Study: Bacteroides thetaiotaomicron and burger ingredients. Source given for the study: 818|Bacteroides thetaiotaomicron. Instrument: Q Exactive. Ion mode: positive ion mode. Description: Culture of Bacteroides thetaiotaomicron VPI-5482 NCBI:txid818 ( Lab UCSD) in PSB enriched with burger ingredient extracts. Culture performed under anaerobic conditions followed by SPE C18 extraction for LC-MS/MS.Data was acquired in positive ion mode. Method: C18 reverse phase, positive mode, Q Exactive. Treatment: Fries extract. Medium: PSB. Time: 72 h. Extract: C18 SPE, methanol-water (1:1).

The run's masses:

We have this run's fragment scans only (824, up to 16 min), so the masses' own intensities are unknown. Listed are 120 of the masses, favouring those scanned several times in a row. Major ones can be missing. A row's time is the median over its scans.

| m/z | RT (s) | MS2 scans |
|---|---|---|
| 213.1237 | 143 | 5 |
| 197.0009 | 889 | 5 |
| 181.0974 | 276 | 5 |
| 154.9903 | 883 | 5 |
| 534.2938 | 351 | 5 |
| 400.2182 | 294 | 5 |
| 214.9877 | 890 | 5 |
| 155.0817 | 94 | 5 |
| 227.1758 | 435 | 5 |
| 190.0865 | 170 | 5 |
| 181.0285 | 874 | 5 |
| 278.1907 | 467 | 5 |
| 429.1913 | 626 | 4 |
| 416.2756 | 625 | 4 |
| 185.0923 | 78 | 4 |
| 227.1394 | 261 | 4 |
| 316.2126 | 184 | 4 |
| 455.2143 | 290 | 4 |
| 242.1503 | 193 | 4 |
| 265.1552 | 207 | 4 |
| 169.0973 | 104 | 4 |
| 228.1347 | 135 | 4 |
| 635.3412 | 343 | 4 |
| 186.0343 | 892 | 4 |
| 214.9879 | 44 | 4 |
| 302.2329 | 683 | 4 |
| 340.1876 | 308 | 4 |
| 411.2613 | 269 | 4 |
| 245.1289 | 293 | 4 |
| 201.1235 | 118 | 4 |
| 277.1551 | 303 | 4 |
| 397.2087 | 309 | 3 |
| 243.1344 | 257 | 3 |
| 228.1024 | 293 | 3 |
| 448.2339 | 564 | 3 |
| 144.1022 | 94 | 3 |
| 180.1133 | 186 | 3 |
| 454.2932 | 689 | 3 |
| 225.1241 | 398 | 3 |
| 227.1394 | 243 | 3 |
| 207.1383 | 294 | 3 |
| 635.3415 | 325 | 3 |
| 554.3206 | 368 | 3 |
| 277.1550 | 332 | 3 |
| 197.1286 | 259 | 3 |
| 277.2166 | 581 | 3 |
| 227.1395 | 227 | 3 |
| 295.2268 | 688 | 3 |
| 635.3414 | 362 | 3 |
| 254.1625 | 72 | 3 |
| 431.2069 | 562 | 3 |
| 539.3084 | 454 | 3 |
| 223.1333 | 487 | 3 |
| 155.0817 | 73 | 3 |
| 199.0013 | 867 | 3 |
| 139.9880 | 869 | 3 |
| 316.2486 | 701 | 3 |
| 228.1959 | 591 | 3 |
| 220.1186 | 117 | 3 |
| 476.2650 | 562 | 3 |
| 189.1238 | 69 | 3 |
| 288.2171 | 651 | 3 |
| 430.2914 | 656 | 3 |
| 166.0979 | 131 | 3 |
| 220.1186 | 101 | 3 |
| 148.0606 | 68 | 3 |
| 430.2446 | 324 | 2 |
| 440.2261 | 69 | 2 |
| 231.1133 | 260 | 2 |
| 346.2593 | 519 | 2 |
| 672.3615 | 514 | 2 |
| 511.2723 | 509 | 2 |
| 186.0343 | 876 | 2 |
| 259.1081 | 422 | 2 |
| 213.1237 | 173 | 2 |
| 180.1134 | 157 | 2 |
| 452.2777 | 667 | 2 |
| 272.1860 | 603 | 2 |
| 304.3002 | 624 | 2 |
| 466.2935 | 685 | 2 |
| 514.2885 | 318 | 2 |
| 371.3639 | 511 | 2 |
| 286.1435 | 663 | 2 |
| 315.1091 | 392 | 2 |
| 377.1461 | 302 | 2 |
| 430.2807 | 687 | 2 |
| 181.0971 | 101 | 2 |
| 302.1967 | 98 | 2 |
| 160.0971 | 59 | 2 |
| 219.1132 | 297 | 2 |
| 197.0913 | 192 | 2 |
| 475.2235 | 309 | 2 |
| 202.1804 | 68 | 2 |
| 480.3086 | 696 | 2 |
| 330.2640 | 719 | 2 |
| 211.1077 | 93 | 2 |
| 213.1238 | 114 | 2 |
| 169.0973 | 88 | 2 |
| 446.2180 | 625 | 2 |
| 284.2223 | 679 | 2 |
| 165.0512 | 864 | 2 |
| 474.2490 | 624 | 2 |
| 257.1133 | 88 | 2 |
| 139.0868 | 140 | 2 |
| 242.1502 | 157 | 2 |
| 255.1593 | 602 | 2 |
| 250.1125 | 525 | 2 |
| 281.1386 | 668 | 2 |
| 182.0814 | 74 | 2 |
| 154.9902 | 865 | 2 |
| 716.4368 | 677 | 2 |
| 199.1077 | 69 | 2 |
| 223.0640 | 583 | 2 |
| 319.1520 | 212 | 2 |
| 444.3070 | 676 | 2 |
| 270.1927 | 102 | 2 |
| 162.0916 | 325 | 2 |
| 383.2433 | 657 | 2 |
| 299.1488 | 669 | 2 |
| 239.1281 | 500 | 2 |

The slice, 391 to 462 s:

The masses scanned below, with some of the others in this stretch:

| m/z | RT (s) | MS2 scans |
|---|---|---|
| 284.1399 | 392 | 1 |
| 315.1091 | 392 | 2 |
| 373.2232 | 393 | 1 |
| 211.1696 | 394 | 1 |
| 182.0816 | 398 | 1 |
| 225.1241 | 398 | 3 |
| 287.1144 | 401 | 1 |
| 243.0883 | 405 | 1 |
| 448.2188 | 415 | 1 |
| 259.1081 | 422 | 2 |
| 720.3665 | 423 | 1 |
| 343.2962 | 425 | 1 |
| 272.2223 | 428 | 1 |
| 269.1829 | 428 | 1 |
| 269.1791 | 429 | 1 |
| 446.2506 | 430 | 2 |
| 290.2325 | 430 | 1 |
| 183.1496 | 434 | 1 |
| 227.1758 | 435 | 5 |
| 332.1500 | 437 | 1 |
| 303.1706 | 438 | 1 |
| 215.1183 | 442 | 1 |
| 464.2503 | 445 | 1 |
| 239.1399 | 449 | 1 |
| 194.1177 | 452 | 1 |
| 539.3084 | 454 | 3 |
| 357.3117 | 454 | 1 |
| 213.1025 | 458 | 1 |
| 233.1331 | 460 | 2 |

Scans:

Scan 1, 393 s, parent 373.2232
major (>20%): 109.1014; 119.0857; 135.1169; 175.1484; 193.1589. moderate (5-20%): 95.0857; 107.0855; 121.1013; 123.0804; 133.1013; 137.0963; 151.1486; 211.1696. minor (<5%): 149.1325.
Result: Likely formula C19H32O7 ([M+H]+, ion C19H33O7+). Confidence 0.97. Class: Fatty Acyls.
Peaks:
- 211.1696: C13H23O2+ (loss of C6H10O5)
- 193.1589: C13H21O+ (loss of C6H12O6)
- 175.1484: C13H19+ (loss of C6H14O7)
- 151.1486: C11H19+
- 149.1325: C11H17+
- 137.0963: C9H13O+
- 135.1169: C10H15+
- 133.1013: C10H13+
- 123.0804: C8H11O+
- 121.1013: C9H13+
- 119.0857: C9H11+
- 109.1014: C8H13+
- 107.0855: C8H11+
- 95.0857: C7H11+
Chance of each structure for C19H32O7 [M+H]+:
- 0.12 CC1=CC(=O)CC(C)(C)C1CCC(C)OC1OC(CO)C(O)C(O)C1O
- 0.88 none of these

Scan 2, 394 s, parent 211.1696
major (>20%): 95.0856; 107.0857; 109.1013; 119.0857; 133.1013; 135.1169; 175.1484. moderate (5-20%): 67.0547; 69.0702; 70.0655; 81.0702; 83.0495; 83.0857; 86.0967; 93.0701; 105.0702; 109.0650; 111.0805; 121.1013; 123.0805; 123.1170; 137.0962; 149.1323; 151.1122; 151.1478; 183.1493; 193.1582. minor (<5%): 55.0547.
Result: Losses from the precursor: H2O to 193.1582, 2 H2O to 175.1484, C2H4O2 to 151.1478. Low-mass fragments fit 151.1478 C11H19+, 151.1122 C10H15O+, 149.1323 C11H17+, 137.0962 C9H13O+, 135.1169 C10H15+, 123.1170 C9H15+, 123.0805 C8H11O+, 121.1013 C9H13+, 111.0805 C7H11O+, 109.1013 C8H13+, 109.0650 C7H9O+, 107.0857 C8H11+, 95.0856 C7H11+, 93.0701 C7H9+, 83.0857 C6H11+, 83.0495 C5H7O+, 81.0702 C6H9+, 69.0702 C5H9+, 67.0547 C5H7+. No confident formula. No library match.

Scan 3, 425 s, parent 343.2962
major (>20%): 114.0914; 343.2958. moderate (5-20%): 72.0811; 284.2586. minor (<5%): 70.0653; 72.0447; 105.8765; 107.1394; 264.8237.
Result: Ion formula C19H39N2O3+; adduct and structure open. Confidence 0.99.
Peaks:
- 343.2958: C19H39N2O3+ precursor
- 284.2586: C17H34NO2+ (loss of C2H5NO)
- 114.0914: C6H12NO+
- 72.0811: C4H10N+
- 72.0447: C3H6NO+
- 70.0653: C4H8N+

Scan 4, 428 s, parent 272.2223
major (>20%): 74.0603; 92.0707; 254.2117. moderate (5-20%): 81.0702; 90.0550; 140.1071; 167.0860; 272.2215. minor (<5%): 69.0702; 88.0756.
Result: Ion formula C15H30NO3+; adduct and structure open. Confidence 1.00.
Peaks:
- 272.2215: C15H30NO3+ precursor
- 254.2117: C15H28NO2+ (loss of H2O)
- 140.1071: C8H14NO+ (loss of C7H16O2)
- 92.0707: C3H10NO2+ (loss of C12H20O)
- 90.0550: C3H8NO2+ (loss of C12H22O)
- 88.0756: C4H10NO+ (loss of C11H20O2)
- 81.0702: C6H9+ (loss of C9H21NO3)
- 74.0603: C3H8NO+ (loss of C12H22O2)
- 69.0702: C5H9+

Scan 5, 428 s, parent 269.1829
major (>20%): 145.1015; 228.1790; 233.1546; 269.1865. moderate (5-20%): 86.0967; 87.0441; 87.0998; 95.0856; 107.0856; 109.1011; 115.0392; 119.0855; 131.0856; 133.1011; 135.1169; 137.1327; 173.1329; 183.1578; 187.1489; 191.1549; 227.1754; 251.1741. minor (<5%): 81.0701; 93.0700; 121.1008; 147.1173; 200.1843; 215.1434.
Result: Low-mass fragments fit 87.0441 C4H7O2+, 86.0967 C5H12N+. No confident formula. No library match.

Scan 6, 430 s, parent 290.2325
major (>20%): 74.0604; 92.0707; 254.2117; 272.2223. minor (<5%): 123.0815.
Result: Likely formula C15H31NO4 ([M+H]+, ion C15H32NO4+). Confidence 0.96.
Peaks:
- 272.2223: C15H30NO3+ (loss of H2O)
- 254.2117: C15H28NO2+ (loss of 2 H2O)
- 123.0815: C8H11O+
- 92.0707: C3H10NO2+ (loss of C12H22O2)
- 74.0604: C3H8NO+

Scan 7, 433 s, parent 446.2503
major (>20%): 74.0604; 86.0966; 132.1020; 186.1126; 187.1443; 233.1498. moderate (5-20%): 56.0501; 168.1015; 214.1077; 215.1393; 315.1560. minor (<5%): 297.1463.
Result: Likely formula C20H35N3O8 ([M+H]+, ion C20H36N3O8+). Confidence 0.99. Class: Carboxylic acids and derivatives.
Peaks:
- 315.1560: C14H23N2O6+ (loss of C6H13NO2)
- 233.1498: C10H21N2O4+
- 215.1393: C10H19N2O3+
- 214.1077: C10H16NO4+
- 187.1443: C9H19N2O2+
- 186.1126: C9H16NO3+
- 168.1015: C9H14NO2+
- 132.1020: C6H14NO2+
- 86.0966: C5H12N+
- 74.0604: C3H8NO+
- 56.0501: C3H6N+
Chance of each structure for C20H35N3O8 [M+H]+:
- 0.17 CCC(C)C(NC(=O)C(NC(=O)C(NC(=O)CCC(=O)O)C(C)CC)C(C)O)C(=O)O (in silico)
- 0.83 none of these

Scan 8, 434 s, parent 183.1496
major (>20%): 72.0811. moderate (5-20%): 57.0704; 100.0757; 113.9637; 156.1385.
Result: Ion formula C10H19N2O+; adduct and structure open. Confidence 1.00.
Peaks:
- 156.1385: C9H18NO+ (loss of HCN)
- 100.0757: C5H10NO+ (loss of C5H9N)
- 72.0811: C4H10N+ (loss of C6H9NO)
- 57.0704: C4H9+ (loss of C6H10N2O)

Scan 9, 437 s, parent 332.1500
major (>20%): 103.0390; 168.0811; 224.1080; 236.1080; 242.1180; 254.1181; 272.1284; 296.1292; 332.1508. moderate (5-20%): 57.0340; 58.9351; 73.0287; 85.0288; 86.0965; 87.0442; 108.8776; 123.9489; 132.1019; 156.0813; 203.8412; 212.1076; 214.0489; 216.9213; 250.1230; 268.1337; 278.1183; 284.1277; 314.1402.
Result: Likely formula C18H21NO5 ([M+H]+, ion C18H22NO5+). Confidence 0.90.
Peaks:
- 332.1508: C18H22NO5+ precursor
- 314.1402: C18H20NO4+ (loss of H2O)
- 296.1292: C18H18NO3+ (loss of 2 H2O)
- 284.1277: C17H18NO3+ (loss of CH4O2)
- 278.1183: C18H16NO2+ (loss of 3 H2O)
- 272.1284: C16H18NO3+ (loss of C2H4O2)
- 268.1337: C17H18NO2+ (loss of CH2O2 + H2O)
- 254.1181: C16H16NO2+ (loss of C2H6O3)
- 250.1230: C17H16NO+
- 242.1180: C15H16NO2+ (loss of C3H6O3)
- 236.1080: C16H14NO+
- 224.1080: C15H14NO+ (loss of C3H8O4)
- 212.1076: C14H14NO+ (loss of C4H8O4)
- 168.0811: C12H10N+ (loss of C6H12O5)
- 156.0813: C11H10N+ (loss of C7H12O5)
- 132.1019: C6H14NO2+
- 103.0390: C4H7O3+
- 87.0442: C4H7O2+
- 86.0965: C5H12N+
- 85.0288: C4H5O2+
- 73.0287: C3H5O2+
- 57.0340: C3H5O+

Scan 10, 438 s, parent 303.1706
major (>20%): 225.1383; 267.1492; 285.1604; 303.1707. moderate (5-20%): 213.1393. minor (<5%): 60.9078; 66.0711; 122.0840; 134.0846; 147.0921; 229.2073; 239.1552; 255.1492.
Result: Likely formula C17H22N2O3 ([M+H]+, ion C17H23N2O3+). Confidence 0.98.
Peaks:
- 303.1707: C17H23N2O3+ precursor
- 285.1604: C17H21N2O2+ (loss of H2O)
- 267.1492: C17H19N2O+ (loss of 2 H2O)
- 255.1492: C16H19N2O+ (loss of CH4O2)
- 239.1552: C16H19N2+ (loss of CH2O2 + H2O)
- 225.1383: C15H17N2+ (loss of C2H6O3)
- 213.1393: C14H17N2+ (loss of C3H6O3)
- 147.0921: C9H11N2+ (loss of C8H12O3)
- 134.0846: C8H10N2+•
- 122.0840: C7H10N2+•

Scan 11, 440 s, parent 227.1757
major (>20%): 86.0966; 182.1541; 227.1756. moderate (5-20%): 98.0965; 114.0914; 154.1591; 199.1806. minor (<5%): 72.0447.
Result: Ion formula C12H23N2O2+; adduct and structure open. Confidence 1.00. Class: Carboxylic acids and derivatives.
Peaks:
- 227.1756: C12H23N2O2+ precursor
- 199.1806: C11H23N2O+ (loss of CO)
- 182.1541: C11H20NO+ (loss of CH3NO)
- 154.1591: C10H20N+ (loss of C2H3NO2)
- 114.0914: C6H12NO+ (loss of C6H11NO)
- 98.0965: C6H12N+ (loss of C6H11NO2)
- 86.0966: C5H12N+ (loss of C7H11NO2)
- 72.0447: C3H6NO+ (loss of C9H17NO)

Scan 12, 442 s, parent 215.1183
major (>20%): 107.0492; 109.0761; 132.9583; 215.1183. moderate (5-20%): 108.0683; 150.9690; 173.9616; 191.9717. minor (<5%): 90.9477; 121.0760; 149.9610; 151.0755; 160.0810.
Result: Likely formula C13H14N2O ([M+H]+, ion C13H15N2O+).

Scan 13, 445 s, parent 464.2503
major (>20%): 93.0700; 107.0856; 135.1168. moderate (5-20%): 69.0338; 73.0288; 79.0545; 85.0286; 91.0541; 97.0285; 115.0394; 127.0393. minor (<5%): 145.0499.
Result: [M+NH4]+ of C21H34O10: CC1(C)C2CC=C(COC3OC(COC4OCC(O)(CO)C4O)C(O)C(O)C3O)C1C2, or an isomer much like it. Confidence 0.96.
Peaks:
- 145.0499: C6H9O4+
- 135.1168: C10H15+
- 127.0393: C6H7O3+
- 115.0394: C5H7O3+
- 107.0856: C8H11+
- 97.0285: C5H5O2+
- 93.0700: C7H9+
- 91.0541: C7H7+
- 85.0286: C4H5O2+
- 79.0545: C6H7+
- 73.0288: C3H5O2+
- 69.0338: C4H5O+
Chance of each structure for C21H34O10 [M+NH4]+:
- 0.09 CC1(C)C2CC=C(COC3OC(COC4OC(CO)C(O)C4O)C(O)C(O)C3O)C1C2
- 0.09 CC1(C)C2CC=C(COC3OC(COC4OCC(O)(CO)C4O)C(O)C(O)C3O)C1C2
- 0.08 CC1(C)C2C=C(COC3OC(COC4OCC(O)(CO)C4O)C(O)C(O)C3O)CC1C2
- 0.05 CC1(C)C2CC=C(COC3OC(COC4OCC(O)C(O)C4O)C(O)C(O)C3O)C1C2
- 0.69 none of these

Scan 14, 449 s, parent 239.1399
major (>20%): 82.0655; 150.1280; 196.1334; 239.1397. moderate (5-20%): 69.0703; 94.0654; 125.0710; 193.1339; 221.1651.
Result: Losses from the precursor: HNCO to 196.1334, CH2O2 to 193.1339. Ranked ion formulas (unconfirmed): C12H19N2O3+ 0.80. The first would be C12H18N2O3 as [M+H]+. Under C12H19N2O3+: fragment formulas: 196.1334 C11H18NO2+, 193.1339 C11H17N2O+, 150.1280 C10H16N+, 125.0710 C6H9N2O+, 94.0654 C6H8N+, 82.0655 C5H8N+, 69.0703 C5H9+. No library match.

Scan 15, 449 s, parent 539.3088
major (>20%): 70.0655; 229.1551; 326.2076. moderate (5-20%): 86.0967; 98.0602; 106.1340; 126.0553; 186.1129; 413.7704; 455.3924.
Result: Likely formula C26H42N4O8 ([M+H]+, ion C26H43N4O8+). Confidence 0.99. Class: Polypeptides.
Peaks:
- 326.2076: C16H28N3O4+
- 229.1551: C11H21N2O3+
- 186.1129: C9H16NO3+
- 126.0553: C6H8NO2+
- 98.0602: C5H8NO+
- 86.0967: C5H12N+
- 70.0655: C4H8N+

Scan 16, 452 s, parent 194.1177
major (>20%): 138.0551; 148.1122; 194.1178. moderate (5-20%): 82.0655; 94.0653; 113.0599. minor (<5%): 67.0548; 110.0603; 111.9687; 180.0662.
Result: Likely formula C11H15NO2 ([M+H]+, ion C11H16NO2+). Confidence 0.95.
Peaks:
- 194.1178: C11H16NO2+ precursor
- 148.1122: C10H14N+ (loss of CH2O2)
- 138.0551: C7H8NO2+ (loss of C4H8)
- 113.0599: C6H9O2+ (loss of C5H7N)
- 110.0603: C6H8NO+ (loss of C5H8O)
- 94.0653: C6H8N+ (loss of C5H8O2)
- 82.0655: C5H8N+ (loss of C6H8O2)
- 67.0548: C5H7+ (loss of C6H9NO2)

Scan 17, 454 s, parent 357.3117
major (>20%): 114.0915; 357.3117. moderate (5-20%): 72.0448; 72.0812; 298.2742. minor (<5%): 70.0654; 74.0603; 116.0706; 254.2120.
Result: Ion formula C20H41N2O3+; adduct and structure open. Confidence 0.99.
Peaks:
- 357.3117: C20H41N2O3+ precursor
- 298.2742: C18H36NO2+ (loss of C2H5NO)
- 254.2120: C15H28NO2+ (loss of C5H13NO)
- 116.0706: C5H10NO2+
- 114.0915: C6H12NO+
- 74.0603: C3H8NO+
- 72.0812: C4H10N+
- 72.0448: C3H6NO+
- 70.0654: C4H8N+
Chance of each structure for C20H40N2O3 [M+H]+:
- 0.13 CC(=O)NCCCCNCCCCCCCCCCCCCC(=O)O (in silico)
- 0.87 none of these

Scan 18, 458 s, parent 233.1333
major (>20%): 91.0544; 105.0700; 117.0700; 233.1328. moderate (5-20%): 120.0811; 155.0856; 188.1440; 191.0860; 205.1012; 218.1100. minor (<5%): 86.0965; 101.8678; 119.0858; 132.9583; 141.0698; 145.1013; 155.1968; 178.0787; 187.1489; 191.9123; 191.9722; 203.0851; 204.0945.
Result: Losses from the precursor: C2H4 to 205.1012, C3H6 to 191.0860, C6H6 to 155.0856. Ranked ion formulas (unconfirmed): C18H17+ 0.75. Under C18H17+: fragments: 205.1012 C16H13+, 203.0851 C16H11+, 191.0860 C15H11+, 155.0856 C12H11+, 145.1013 C11H13+, 141.0698 C11H9+, 119.0858 C9H11+, 117.0700 C9H9+, 105.0700 C8H9+, 91.0544 C7H7+. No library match.

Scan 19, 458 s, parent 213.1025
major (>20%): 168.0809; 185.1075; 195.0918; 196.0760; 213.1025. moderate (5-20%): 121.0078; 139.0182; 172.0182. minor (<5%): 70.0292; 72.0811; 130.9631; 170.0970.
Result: Likely formula C13H12N2O ([M+H]+, ion C13H13N2O+). Confidence 0.84.
Peaks:
- 213.1025: C13H13N2O+ precursor
- 196.0760: C13H10NO+ (loss of NH3)
- 195.0918: C13H11N2+ (loss of H2O)
- 185.1075: C12H13N2+ (loss of CO)
- 170.0970: C12H12N+ (loss of HNCO)
- 168.0809: C12H10N+ (loss of CH3NO)
- 70.0292: C3H4NO+ (loss of C10H9N)
Chance of each structure for C13H12N2O [M+H]+:
- 0.06 2-(1H-indol-3-yl)-2,3-dihydro-1H-pyridin-4-one, O=C1C=CNC(c2c[nH]c3ccccc23)C1
- 0.04 1-(4,9-dihydro-3H-pyrido[3,4-b]indol-1-yl)ethanone, CC(=O)C1=NCCc2c1[nH]c1ccccc21
- 0.90 none of these

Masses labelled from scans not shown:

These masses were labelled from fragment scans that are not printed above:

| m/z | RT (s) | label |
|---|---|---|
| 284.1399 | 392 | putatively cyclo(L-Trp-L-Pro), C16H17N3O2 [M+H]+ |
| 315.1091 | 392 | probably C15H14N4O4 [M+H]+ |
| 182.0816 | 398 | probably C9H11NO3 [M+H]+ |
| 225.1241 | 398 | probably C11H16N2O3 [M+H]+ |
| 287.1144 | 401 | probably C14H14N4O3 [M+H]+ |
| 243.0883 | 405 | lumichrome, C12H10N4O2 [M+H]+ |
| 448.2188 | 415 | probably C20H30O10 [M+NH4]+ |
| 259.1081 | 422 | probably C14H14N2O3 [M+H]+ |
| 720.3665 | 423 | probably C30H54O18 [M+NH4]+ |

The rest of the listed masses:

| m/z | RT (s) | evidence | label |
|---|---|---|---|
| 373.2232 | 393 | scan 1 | probably C19H32O7 [M+H]+ |
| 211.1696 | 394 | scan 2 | unknown |
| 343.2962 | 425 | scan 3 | C19H39N2O3+ |
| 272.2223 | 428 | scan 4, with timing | probably [M+H-H2O]+ of the molecule that gives 290.2325 (C15H31NO4) |
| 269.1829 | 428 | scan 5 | unknown |
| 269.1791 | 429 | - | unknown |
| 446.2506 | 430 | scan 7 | probably C20H35N3O8 [M+H]+ |
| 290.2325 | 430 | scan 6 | probably C15H31NO4 [M+H]+ |
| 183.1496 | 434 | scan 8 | C10H19N2O+ |
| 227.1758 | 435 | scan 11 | C12H23N2O2+ |
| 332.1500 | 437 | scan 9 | probably C18H21NO5 [M+H]+ |
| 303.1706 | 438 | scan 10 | probably C17H22N2O3 [M+H]+ |
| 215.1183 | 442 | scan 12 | probably C13H14N2O [M+H]+ |
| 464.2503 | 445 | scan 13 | CC1(C)C2CC=C(COC3OC(COC4OCC(O)(CO)C4O)C(O)C(O)C3O)C1C2 or an isomer, C21H34O10 [M+NH4]+ |
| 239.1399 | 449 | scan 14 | unknown |
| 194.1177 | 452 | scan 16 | probably C11H15NO2 [M+H]+ |
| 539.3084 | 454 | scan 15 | probably C26H42N4O8 [M+H]+ |
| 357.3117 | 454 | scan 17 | C20H41N2O3+ |
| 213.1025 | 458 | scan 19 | probably C13H12N2O [M+H]+ |
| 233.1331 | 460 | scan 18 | unknown |

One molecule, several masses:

- At 430 s, 2 masses probably come from one molecule, C15H31NO4: 290.2325 [M+H]+ and 272.2223 [M+H-H2O]+.